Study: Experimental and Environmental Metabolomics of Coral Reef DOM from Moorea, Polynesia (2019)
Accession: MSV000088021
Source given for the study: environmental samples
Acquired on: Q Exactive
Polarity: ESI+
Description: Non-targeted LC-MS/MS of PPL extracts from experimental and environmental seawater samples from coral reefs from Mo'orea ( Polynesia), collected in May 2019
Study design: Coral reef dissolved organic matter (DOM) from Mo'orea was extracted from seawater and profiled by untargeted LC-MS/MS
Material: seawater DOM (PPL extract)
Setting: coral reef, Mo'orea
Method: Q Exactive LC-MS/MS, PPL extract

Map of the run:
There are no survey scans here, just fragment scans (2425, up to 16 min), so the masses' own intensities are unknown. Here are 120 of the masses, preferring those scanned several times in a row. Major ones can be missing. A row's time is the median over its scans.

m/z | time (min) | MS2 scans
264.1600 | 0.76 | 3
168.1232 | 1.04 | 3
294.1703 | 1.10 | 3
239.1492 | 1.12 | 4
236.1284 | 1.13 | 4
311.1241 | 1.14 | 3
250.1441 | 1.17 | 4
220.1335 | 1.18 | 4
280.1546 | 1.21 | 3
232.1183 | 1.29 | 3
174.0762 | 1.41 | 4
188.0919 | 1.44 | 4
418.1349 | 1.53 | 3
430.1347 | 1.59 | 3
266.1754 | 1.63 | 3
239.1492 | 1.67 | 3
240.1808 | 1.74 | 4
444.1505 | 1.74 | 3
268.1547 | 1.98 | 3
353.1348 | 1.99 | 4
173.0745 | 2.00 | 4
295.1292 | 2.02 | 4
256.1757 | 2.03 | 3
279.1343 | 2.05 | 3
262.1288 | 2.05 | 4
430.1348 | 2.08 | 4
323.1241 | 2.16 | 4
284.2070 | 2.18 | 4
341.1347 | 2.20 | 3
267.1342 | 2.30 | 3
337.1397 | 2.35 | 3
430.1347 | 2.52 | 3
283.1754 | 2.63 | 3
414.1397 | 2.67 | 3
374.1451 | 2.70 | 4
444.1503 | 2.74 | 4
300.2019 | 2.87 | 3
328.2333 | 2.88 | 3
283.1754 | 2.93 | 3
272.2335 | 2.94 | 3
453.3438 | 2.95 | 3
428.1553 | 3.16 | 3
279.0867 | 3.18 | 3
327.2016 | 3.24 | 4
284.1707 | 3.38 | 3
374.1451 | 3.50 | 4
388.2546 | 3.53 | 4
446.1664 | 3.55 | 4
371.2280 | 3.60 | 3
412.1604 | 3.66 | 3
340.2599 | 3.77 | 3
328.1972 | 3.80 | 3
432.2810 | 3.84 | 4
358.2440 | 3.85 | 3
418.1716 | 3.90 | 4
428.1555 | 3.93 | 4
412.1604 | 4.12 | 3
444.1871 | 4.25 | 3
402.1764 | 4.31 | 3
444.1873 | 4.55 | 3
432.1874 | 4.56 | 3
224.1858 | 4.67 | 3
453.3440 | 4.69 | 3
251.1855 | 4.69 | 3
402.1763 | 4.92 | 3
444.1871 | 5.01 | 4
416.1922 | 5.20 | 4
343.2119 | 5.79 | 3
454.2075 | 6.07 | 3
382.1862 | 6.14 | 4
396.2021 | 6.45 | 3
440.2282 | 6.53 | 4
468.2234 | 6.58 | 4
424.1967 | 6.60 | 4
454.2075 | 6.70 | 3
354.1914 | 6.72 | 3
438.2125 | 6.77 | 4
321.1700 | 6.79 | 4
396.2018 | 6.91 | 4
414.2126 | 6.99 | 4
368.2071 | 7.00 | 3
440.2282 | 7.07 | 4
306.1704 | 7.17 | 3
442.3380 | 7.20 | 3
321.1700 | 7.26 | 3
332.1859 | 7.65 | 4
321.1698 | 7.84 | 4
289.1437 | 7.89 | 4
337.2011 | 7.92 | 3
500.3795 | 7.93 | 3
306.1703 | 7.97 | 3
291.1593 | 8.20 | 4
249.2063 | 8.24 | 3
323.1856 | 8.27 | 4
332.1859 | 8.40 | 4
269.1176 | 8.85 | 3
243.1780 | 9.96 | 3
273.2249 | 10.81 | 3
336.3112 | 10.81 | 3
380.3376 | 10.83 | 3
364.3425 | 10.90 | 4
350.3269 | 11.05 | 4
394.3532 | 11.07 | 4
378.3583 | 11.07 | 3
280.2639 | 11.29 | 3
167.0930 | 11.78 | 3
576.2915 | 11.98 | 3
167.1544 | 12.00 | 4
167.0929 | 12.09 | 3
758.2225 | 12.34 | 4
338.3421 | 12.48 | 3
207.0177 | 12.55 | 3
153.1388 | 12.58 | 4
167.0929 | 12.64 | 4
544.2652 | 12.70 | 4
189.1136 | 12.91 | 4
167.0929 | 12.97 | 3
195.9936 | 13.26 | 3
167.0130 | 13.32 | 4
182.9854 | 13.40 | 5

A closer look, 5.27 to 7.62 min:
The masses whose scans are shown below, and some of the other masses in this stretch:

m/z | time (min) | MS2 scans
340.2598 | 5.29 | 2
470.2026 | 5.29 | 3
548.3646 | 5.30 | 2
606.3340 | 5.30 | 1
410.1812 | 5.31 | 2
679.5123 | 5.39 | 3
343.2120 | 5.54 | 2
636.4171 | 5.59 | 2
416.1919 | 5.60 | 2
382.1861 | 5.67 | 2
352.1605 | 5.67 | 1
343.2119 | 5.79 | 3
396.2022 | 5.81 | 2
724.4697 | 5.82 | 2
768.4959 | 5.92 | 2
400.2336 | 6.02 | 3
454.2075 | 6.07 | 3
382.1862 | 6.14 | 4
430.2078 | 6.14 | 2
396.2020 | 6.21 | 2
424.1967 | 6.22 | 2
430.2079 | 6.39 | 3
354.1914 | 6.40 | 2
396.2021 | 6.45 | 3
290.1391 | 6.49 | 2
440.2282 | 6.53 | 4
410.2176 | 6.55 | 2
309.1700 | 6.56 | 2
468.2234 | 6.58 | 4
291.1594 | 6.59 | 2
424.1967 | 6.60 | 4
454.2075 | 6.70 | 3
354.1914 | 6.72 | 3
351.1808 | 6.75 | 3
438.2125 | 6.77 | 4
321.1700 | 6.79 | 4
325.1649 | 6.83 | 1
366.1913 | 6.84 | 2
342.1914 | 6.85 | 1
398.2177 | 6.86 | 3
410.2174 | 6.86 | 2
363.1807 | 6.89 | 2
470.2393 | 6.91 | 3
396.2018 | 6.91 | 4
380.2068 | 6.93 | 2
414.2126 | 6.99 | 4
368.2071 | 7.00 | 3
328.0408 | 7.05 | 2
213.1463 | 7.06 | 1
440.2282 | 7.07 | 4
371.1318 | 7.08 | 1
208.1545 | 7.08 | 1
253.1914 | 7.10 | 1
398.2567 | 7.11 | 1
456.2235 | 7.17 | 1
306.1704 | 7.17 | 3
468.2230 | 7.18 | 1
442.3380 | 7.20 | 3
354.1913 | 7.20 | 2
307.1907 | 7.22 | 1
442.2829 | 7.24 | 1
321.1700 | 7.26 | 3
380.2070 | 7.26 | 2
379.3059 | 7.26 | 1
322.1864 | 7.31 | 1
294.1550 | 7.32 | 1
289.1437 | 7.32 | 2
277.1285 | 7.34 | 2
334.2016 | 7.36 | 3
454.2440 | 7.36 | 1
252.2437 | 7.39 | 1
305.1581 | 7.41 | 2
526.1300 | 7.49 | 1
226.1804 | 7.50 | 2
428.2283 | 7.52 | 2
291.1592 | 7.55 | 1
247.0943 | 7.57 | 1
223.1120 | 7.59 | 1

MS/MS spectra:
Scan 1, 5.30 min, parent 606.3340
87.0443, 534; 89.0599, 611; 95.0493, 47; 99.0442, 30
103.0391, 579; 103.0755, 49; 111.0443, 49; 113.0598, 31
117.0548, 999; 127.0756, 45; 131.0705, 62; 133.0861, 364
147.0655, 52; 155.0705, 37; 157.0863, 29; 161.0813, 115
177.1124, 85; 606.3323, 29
Likely formula C25H48O15 ([M+NH4]+, ion C25H52NO15+).
Assigned peaks: 606.3323: C25H52NO15+ precursor; 177.1124: C8H17O4+; 161.0813: C7H13O4+; 147.0655: C6H11O4+; 133.0861: C6H13O3+; 131.0705: C6H11O3+; 127.0756: C7H11O2+; 117.0548: C5H9O3+; 111.0443: C6H7O2+; 103.0755: C5H11O2+; 103.0391: C4H7O3+; 95.0493: C6H7O+; 89.0599: C4H9O2+; 87.0443: C4H7O2+

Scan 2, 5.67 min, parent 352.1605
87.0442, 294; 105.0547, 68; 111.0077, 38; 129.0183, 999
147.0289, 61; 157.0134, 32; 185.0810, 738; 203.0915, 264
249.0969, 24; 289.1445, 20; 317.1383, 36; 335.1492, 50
Likely formula C14H22O9 ([M+NH4]+, ion C14H26NO9+). Class: Carboxylic acids and derivatives.
Assigned peaks: 203.0915: C9H15O5+; 185.0810: C9H13O4+; 147.0289: C5H7O5+; 129.0183: C5H5O4+; 105.0547: C4H9O3+; 87.0442: C4H7O2+

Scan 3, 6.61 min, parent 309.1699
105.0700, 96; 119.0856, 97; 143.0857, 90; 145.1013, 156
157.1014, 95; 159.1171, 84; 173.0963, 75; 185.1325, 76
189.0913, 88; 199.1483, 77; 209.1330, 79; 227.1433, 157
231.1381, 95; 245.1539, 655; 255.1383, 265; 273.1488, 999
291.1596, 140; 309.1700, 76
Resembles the [M+H]+ spectrum of 5,8-Dihydroxy-3,5,8-trimethyl-4a,5,6,7,7a,8,9,9a-octahydroazuleno[6,5-b]furan-2(4H)-one (CC1=C2CC3C(CCC3(C)O)C(C)(O)CC2OC1=O, m/z 267.1591); the precursor differs by +C2H2O. Likely C17H24O5, observed as [M+H]+. Treat the relationship as a lead only.
Assigned peaks: 309.1700: C17H25O5+ precursor; 291.1596: C17H23O4+ (loss of H2O); 273.1488: C17H21O3+ (loss of 2 H2O); 255.1383: C17H19O2+ (loss of 3 H2O); 245.1539: C16H21O2+ (loss of CH2O2 + H2O); 231.1381: C15H19O2+ (loss of C2H6O3); 227.1433: C16H19O+; 189.0913: C12H13O2+; 185.1325: C14H17+; 173.0963: C12H13O+; 159.1171: C12H15+; 157.1014: C12H13+; 145.1013: C11H13+; 143.0857: C11H11+; 119.0856: C9H11+; 105.0700: C8H9+

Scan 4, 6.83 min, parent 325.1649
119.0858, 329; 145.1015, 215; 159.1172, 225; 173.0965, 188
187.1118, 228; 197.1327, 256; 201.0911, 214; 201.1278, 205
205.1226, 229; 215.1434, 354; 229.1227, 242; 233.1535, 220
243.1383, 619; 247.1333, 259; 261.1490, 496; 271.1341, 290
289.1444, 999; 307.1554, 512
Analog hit: Verrucarol | CC1=CC2OC3CC(O)C(C)(C2(CO)CC1)C31CO1 | [M+H]+ | delta +58.0055 | +C2H2O2. That gives C17H24O6 ([M+H]+). The link is tentative.
Assigned peaks: 307.1554: C17H23O5+ (loss of H2O); 289.1444: C17H21O4+ (loss of 2 H2O); 271.1341: C17H19O3+ (loss of 3 H2O); 261.1490: C16H21O3+ (loss of CH2O2 + H2O); 247.1333: C15H19O3+ (loss of C2H6O3); 243.1383: C16H19O2+; 233.1535: C15H21O2+ (loss of C2H4O4); 229.1227: C15H17O2+; 205.1226: C13H17O2+; 201.1278: C14H17O+; 187.1118: C13H15O+; 173.0965: C12H13O+; 159.1172: C12H15+; 145.1015: C11H13+; 119.0858: C9H11+

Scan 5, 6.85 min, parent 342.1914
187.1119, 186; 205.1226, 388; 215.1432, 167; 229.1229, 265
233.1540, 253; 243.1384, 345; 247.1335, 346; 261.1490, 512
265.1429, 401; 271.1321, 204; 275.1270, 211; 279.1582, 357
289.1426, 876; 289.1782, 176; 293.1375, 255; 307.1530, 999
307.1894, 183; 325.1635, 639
Comes out with scan 4, and together they fit one molecule, C17H24O6, as [M+H]+ there and [M+NH4]+ here. So this ion is probably C17H28NO6+.
Assigned peaks: 265.1429: C15H21O4+ (loss of C2H7NO2); 261.1490: C16H21O3+; 247.1335: C15H19O3+; 243.1384: C16H19O2+; 233.1540: C15H21O2+; 229.1229: C15H17O2+; 215.1432: C15H19O+; 205.1226: C13H17O2+; 187.1119: C13H15O+

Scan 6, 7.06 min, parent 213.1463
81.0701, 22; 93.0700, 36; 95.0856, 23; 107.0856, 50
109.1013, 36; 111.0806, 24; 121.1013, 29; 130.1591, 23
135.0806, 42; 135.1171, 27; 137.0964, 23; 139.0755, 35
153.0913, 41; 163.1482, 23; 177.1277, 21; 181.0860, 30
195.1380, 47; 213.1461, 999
Composition C10H22NaO3+; not identified further. This ion alone may not settle the call.

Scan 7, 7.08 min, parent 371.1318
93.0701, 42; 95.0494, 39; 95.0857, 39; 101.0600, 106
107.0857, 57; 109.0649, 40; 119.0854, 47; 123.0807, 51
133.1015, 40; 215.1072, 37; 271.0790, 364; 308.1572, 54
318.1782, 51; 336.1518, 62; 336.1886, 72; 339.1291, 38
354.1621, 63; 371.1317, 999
Likely formula C15H24O9 ([M+Na]+, ion C15H24NaO9+).
Assigned peaks: 371.1317: C15H24NaO9+ precursor; 271.0790: C10H16NaO7+; 215.1072: C14H15O2+; 133.1015: C10H13+; 123.0807: C8H11O+; 119.0854: C9H11+; 109.0649: C7H9O+; 107.0857: C8H11+; 101.0600: C5H9O2+; 95.0857: C7H11+; 95.0494: C6H7O+; 93.0701: C7H9+

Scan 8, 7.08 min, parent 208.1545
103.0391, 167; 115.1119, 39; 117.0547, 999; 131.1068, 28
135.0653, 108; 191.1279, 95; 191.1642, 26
Likely formula C9H18O4 ([M+NH4]+, ion C9H22NO4+). Much of the strong signal is not assigned to this ion.

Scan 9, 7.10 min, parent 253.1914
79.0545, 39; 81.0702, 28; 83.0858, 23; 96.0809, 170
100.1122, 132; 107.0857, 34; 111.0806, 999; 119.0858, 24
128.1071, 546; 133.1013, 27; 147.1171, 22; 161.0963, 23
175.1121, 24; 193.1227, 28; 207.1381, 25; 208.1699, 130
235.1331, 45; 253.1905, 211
Composition C14H25N2O2+; not identified further.
Assigned peaks: 253.1905: C14H25N2O2+ precursor; 208.1699: C13H22NO+ (loss of CH3NO); 128.1071: C7H14NO+; 111.0806: C7H11O+; 100.1122: C6H14N+; 96.0809: C6H10N+

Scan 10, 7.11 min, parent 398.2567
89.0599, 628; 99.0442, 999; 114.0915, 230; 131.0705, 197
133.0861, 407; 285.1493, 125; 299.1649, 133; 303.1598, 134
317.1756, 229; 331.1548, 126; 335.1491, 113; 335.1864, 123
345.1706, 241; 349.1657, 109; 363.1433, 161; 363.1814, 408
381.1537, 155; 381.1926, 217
Fragments with one fitting formula: 133.0861 C6H13O3+, 131.0705 C6H11O3+, 114.0915 C6H12NO+, 99.0442 C5H7O2+, 89.0599 C4H9O2+. No formula scored well. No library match.

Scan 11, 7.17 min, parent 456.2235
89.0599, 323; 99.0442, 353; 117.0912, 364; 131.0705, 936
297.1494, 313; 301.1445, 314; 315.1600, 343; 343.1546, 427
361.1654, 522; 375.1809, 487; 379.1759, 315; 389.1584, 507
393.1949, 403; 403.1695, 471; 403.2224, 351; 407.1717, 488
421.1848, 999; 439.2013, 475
Likely formula C22H30O9 ([M+NH4]+, ion C22H34NO9+).
Assigned peaks: 407.1717: C21H27O8+; 379.1759: C20H27O7+ (loss of C2H7NO2); 375.1809: C21H27O6+; 361.1654: C20H25O6+; 343.1546: C20H23O5+; 315.1600: C19H23O4+; 297.1494: C19H21O3+; 131.0705: C6H11O3+; 117.0912: C6H13O2+; 99.0442: C5H7O2+; 89.0599: C4H9O2+

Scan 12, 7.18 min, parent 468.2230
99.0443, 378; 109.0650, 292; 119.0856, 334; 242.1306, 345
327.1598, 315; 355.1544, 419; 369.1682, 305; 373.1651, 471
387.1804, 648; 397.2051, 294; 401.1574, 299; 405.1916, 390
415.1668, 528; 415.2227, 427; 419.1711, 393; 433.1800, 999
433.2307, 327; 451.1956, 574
Likely formula C23H30O9 ([M+NH4]+, ion C23H34NO9+).
Assigned peaks: 451.1956: C23H31O9+ (loss of NH3); 419.1711: C22H27O8+; 405.1916: C22H29O7+ (loss of CH5NO2); 387.1804: C22H27O6+; 373.1651: C21H25O6+; 355.1544: C21H23O5+; 327.1598: C20H23O4+; 242.1306: C16H18O2+•; 119.0856: C9H11+; 109.0650: C7H9O+; 99.0443: C5H7O2+

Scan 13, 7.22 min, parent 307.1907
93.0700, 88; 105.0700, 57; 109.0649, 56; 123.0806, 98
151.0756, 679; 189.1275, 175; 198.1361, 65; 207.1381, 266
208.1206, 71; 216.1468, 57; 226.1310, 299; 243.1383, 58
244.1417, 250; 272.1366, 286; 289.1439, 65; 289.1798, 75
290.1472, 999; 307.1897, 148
Composition C18H27O4+; not identified further. A better scan would help confirm this. Much of the strong signal is not assigned to this ion.

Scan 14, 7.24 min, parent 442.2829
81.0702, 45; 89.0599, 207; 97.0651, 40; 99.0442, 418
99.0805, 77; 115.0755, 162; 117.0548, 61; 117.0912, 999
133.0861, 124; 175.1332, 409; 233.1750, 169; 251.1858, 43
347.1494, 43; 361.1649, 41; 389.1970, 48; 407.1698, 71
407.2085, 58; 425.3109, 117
Fragments with one fitting formula: 133.0861 C6H13O3+, 117.0912 C6H13O2+, 117.0548 C5H9O3+, 115.0755 C6H11O2+, 99.0805 C6H11O+, 99.0442 C5H7O2+, 89.0599 C4H9O2+. No formula scored well. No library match.

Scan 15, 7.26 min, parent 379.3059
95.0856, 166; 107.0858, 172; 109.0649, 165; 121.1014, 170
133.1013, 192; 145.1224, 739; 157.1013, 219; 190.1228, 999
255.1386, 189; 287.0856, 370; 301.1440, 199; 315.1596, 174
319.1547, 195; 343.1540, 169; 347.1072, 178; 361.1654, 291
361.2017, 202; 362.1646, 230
Ion formula probably C20H43O6+. The call may need more than this one scan. Much of the strong signal is not assigned to this ion.

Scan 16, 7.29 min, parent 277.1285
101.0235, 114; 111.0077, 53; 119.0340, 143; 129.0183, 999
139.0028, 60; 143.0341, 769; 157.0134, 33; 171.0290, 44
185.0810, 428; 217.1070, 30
[M+H]+ of C12H20O7; best candidate, uncertain: CCCCOC(=O)CC(O)(CC(=O)OC)C(=O)OC. Class: Carboxylic acids and derivatives.
Candidates for C12H20O7 [M+H]+, with the chance of each: 0.50 CCCCOC(=O)CC(O)(CC(=O)OC)C(=O)OC; 0.50 something else
Assigned peaks: 185.0810: C9H13O4+ (loss of C3H8O3); 143.0341: C6H7O4+; 129.0183: C5H5O4+; 119.0340: C4H7O4+; 111.0077: C5H3O3+; 101.0235: C4H5O3+

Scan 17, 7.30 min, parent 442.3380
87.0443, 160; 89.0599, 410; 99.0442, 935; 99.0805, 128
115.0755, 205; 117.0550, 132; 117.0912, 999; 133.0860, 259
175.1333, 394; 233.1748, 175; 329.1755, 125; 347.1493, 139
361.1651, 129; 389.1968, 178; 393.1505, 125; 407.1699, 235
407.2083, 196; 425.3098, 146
Tentatively PPG (7), CC(O)COC(C)COC(C)COC(C)COC(C)COC(C)COC(C)CO or a related isomer (C21H44O8, [M+NH4]+).
Candidates for C21H44O8 [M+NH4]+, with the chance of each: 0.08 PPG (7), CC(O)COC(C)COC(C)COC(C)COC(C)COC(C)COC(C)CO; 0.03 OCCCOCCCOCCCOCCCOCCCOCCCOCCCO; 0.89 something else
Assigned peaks: 233.1748: C12H25O4+; 175.1333: C9H19O3+; 133.0860: C6H13O3+; 117.0912: C6H13O2+; 117.0550: C5H9O3+; 115.0755: C6H11O2+; 99.0805: C6H11O+; 99.0442: C5H7O2+; 89.0599: C4H9O2+; 87.0443: C4H7O2+

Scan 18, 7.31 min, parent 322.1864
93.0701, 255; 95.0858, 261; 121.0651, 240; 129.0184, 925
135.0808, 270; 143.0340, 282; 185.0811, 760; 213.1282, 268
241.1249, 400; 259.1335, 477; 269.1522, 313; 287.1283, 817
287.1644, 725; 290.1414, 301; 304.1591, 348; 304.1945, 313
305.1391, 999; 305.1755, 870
Composition C14H28NO7+; not identified further. A better scan would help confirm this.

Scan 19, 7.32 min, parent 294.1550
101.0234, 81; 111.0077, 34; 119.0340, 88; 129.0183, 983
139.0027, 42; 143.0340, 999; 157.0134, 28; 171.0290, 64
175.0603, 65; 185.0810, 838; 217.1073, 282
Elutes with scan 16, and together they fit one molecule, C12H20O7, as [M+H]+ there and [M+NH4]+ here. [M+NH4]+ of C12H20O7; best candidate, uncertain: CCCCOC(=O)CC(O)(CC(=O)OC)C(=O)OC.
Candidates for C12H20O7 [M+NH4]+, with the chance of each: 0.64 CCCCOC(=O)CC(O)(CC(=O)OC)C(=O)OC; 0.36 something else
Assigned peaks: 217.1073: C10H17O5+ (loss of C2H7NO2); 185.0810: C9H13O4+; 175.0603: C7H11O5+; 143.0340: C6H7O4+; 129.0183: C5H5O4+; 119.0340: C4H7O4+; 101.0234: C4H5O3+

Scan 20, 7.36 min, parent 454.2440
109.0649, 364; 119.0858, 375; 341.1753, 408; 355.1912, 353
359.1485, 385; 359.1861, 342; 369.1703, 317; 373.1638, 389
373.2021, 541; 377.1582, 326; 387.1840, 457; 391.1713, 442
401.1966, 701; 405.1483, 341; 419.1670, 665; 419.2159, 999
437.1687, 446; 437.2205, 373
Likely formula C23H32O8 ([M+NH4]+, ion C23H36NO8+).
Assigned peaks: 401.1966: C23H29O6+ (loss of 2 H2O + NH3); 373.2021: C22H29O5+; 369.1703: C22H25O5+; 359.1861: C21H27O5+; 359.1485: C20H23O6+; 355.1912: C22H27O4+; 341.1753: C21H25O4+; 119.0858: C9H11+; 109.0649: C7H9O+

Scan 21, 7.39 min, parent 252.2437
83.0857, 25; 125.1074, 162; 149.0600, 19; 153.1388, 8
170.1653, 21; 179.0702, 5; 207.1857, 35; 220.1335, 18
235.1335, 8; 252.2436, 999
Likely formula C15H29N3 ([M+H]+, ion C15H30N3+).
Candidates for C15H29N3 [M+H]+, with the chance of each: 0.46 2,3-dicyclohexyl-1,1-dimethylguanidine, CN(C)C(=NC1CCCCC1)NC1CCCCC1; 0.54 something else
Assigned peaks: 252.2436: C15H30N3+ precursor; 207.1857: C13H23N2+ (loss of C2H7N); 170.1653: C9H20N3+ (loss of C6H10); 153.1388: C9H17N2+ (loss of C6H13N); 125.1074: C7H13N2+; 83.0857: C6H11+

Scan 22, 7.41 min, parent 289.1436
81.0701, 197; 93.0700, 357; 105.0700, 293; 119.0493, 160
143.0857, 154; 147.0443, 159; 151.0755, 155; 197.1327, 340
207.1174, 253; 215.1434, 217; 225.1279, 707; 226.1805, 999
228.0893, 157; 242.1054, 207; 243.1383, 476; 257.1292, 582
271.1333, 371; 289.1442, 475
Composition C17H21O4+; not identified further.
Assigned peaks: 289.1442: C17H21O4+ precursor; 271.1333: C17H19O3+ (loss of H2O); 243.1383: C16H19O2+ (loss of CH2O2); 225.1279: C16H17O+ (loss of CH2O2 + H2O); 215.1434: C15H19O+ (loss of C2H2O3); 207.1174: C16H15+; 197.1327: C15H17+ (loss of C2H4O4); 151.0755: C9H11O2+; 147.0443: C9H7O2+; 143.0857: C11H11+; 119.0493: C8H7O+; 105.0700: C8H9+; 93.0700: C7H9+; 81.0701: C6H9+

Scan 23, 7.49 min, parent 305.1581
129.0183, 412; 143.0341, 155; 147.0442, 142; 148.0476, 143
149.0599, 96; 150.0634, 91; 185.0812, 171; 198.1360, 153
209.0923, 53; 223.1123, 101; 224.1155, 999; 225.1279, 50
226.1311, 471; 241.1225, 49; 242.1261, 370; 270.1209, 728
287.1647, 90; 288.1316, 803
Composition C17H22NO4+; not identified further. The selected precursor is its M+1 isotope peak.

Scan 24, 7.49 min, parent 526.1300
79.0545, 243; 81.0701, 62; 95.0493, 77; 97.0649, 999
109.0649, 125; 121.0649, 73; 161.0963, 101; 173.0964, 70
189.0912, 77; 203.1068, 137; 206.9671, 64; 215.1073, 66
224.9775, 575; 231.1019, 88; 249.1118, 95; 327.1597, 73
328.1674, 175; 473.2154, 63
Fragments with one fitting formula: 121.0649 C8H9O+, 109.0649 C7H9O+, 97.0649 C6H9O+, 95.0493 C6H7O+, 81.0701 C6H9+, 79.0545 C6H7+. Candidate ion formulas, none certain: C17H30NNaO14P+ 0.14. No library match.

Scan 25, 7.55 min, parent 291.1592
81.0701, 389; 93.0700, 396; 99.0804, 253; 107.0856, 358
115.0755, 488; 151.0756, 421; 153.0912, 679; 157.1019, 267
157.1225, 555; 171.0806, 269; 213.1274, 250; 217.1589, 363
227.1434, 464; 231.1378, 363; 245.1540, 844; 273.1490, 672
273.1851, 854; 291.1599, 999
Composition C17H23O4+; not identified further.
Assigned peaks: 291.1599: C17H23O4+ precursor; 273.1490: C17H21O3+ (loss of H2O); 245.1540: C16H21O2+ (loss of CH2O2); 231.1378: C15H19O2+ (loss of C2H4O2); 227.1434: C16H19O+ (loss of CH2O2 + H2O); 217.1589: C15H21O+ (loss of C2H2O3); 213.1274: C15H17O+ (loss of C2H6O3); 171.0806: C12H11O+; 157.1225: C9H17O2+; 157.1019: C12H13+; 153.0912: C9H13O2+; 151.0756: C9H11O2+; 115.0755: C6H11O2+; 107.0856: C8H11+; 99.0804: C6H11O+; 93.0700: C7H9+; 81.0701: C6H9+

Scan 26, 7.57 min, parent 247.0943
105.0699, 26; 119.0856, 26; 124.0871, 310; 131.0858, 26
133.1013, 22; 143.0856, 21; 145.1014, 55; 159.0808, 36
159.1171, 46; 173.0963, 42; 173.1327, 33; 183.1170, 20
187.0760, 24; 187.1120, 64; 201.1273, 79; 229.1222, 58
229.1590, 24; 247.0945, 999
Likely formula C12H16O4 ([M+Na]+, ion C12H16NaO4+).

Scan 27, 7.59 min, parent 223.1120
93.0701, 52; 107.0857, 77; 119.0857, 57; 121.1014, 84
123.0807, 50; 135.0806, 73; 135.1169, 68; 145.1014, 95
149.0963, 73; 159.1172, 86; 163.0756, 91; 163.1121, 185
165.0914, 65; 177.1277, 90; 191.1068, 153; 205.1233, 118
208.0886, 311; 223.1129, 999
Composition C16H15O+; not identified further.

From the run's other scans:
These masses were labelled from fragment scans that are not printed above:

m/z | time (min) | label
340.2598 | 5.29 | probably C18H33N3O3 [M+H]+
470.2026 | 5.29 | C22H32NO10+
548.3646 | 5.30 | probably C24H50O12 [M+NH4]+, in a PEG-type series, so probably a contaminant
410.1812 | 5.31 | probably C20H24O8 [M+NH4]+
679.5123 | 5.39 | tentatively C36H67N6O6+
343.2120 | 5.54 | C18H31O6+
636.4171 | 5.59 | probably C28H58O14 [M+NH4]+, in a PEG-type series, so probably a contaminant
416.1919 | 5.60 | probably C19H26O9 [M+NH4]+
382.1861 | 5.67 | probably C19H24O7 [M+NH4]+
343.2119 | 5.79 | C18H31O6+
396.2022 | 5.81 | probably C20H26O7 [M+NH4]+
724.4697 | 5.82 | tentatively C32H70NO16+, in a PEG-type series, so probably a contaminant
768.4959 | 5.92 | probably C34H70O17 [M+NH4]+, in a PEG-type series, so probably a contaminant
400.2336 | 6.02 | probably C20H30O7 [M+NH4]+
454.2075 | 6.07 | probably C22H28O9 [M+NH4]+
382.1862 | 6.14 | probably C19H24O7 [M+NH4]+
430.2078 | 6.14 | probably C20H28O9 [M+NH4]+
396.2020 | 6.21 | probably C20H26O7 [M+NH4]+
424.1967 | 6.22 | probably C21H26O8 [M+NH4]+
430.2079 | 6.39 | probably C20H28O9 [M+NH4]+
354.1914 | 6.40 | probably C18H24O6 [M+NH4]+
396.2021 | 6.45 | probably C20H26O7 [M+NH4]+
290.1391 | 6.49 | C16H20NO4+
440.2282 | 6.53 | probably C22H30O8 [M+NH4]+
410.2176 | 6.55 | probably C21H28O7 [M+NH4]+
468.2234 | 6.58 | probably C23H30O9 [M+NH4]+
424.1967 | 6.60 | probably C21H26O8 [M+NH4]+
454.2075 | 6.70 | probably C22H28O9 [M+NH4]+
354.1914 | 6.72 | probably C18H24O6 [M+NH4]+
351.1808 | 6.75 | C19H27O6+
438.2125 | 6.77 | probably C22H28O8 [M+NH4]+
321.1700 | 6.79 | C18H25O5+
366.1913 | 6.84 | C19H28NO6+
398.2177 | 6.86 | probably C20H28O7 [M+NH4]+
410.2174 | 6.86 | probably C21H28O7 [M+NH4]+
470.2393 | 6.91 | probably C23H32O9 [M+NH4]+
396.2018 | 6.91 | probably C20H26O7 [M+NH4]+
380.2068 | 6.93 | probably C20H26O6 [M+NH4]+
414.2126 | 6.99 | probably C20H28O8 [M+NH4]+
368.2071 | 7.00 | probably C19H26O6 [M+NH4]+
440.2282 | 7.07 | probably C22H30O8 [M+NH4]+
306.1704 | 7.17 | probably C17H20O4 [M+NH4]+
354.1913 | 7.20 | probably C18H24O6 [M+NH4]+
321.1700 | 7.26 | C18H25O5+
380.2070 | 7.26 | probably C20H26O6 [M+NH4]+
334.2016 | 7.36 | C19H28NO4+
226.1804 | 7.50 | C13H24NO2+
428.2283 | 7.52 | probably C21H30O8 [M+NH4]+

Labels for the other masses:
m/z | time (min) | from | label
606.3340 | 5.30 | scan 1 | probably C25H48O15 [M+NH4]+, in a PEG-type series, so probably a contaminant
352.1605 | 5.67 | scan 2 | probably C14H22O9 [M+NH4]+
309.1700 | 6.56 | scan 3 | probably C17H24O5 [M+H]+
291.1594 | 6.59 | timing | probably [M+H-H2O]+ of the molecule that gives 309.1700 (C17H24O5)
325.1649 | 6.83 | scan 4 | probably C17H24O6 [M+H]+
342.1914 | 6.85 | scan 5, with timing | probably [M+NH4]+ of the molecule that gives 325.1649 (C17H24O6)
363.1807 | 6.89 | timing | probably [M+H-H2O]+ of the molecule that gives 398.2177 (C20H28O7)
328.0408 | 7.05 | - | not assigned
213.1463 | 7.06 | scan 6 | probably C10H22NaO3+
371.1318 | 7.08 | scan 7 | probably C15H24O9 [M+Na]+
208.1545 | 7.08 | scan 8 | probably C9H18O4 [M+NH4]+ (the spectrum may be mixed)
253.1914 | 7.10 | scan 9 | C14H25N2O2+
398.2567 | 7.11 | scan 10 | not assigned
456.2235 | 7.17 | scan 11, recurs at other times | probably C22H30O9 [M+NH4]+ (perhaps background, or a peak's tail)
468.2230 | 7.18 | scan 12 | probably C23H30O9 [M+NH4]+
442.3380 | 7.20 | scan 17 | tentatively PPG (7) or an isomer, C21H44O8 [M+NH4]+, usually a lab contaminant
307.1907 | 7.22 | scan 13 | probably C18H27O4+ (the spectrum may be mixed)
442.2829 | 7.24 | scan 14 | not assigned
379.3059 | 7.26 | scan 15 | tentatively C20H43O6+ (the spectrum may be mixed)
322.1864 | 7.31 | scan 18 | probably C14H28NO7+
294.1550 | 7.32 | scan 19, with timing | probably [M+NH4]+ of the molecule that gives 277.1285 (tentatively CCCCOC(=O)CC(O)(CC(=O)OC)C(=O)OC), usually a lab contaminant
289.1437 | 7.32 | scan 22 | C17H21O4+
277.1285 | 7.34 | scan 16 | tentatively CCCCOC(=O)CC(O)(CC(=O)OC)C(=O)OC, C12H20O7 [M+H]+, usually a lab contaminant
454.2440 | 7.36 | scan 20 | probably C23H32O8 [M+NH4]+
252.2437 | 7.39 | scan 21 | probably C15H29N3 [M+H]+
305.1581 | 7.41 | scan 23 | perhaps an isotope peak of C17H22NO4+
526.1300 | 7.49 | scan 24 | not assigned
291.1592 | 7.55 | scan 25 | C17H23O4+
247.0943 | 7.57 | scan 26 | probably C12H16O4 [M+Na]+
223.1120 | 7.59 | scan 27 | probably C16H15O+

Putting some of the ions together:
- At 6.56 min, 2 masses probably come from one molecule, C17H24O5: 309.1700 [M+H]+ and 291.1594 [M+H-H2O]+.
- At 6.83 min, 2 masses probably come from one molecule, C17H24O6: 325.1649 [M+H]+ and 342.1914 [M+NH4]+.
- At 6.86 min, 2 masses probably come from one molecule, C20H28O7: 398.2177 [M+NH4]+ and 363.1807 [M+H-H2O]+.
- At 7.34 min, 2 masses probably come from one molecule, tentatively CCCCOC(=O)CC(O)(CC(=O)OC)C(=O)OC (C12H20O7), usually a lab contaminant: 277.1285 [M+H]+ and 294.1550 [M+NH4]+.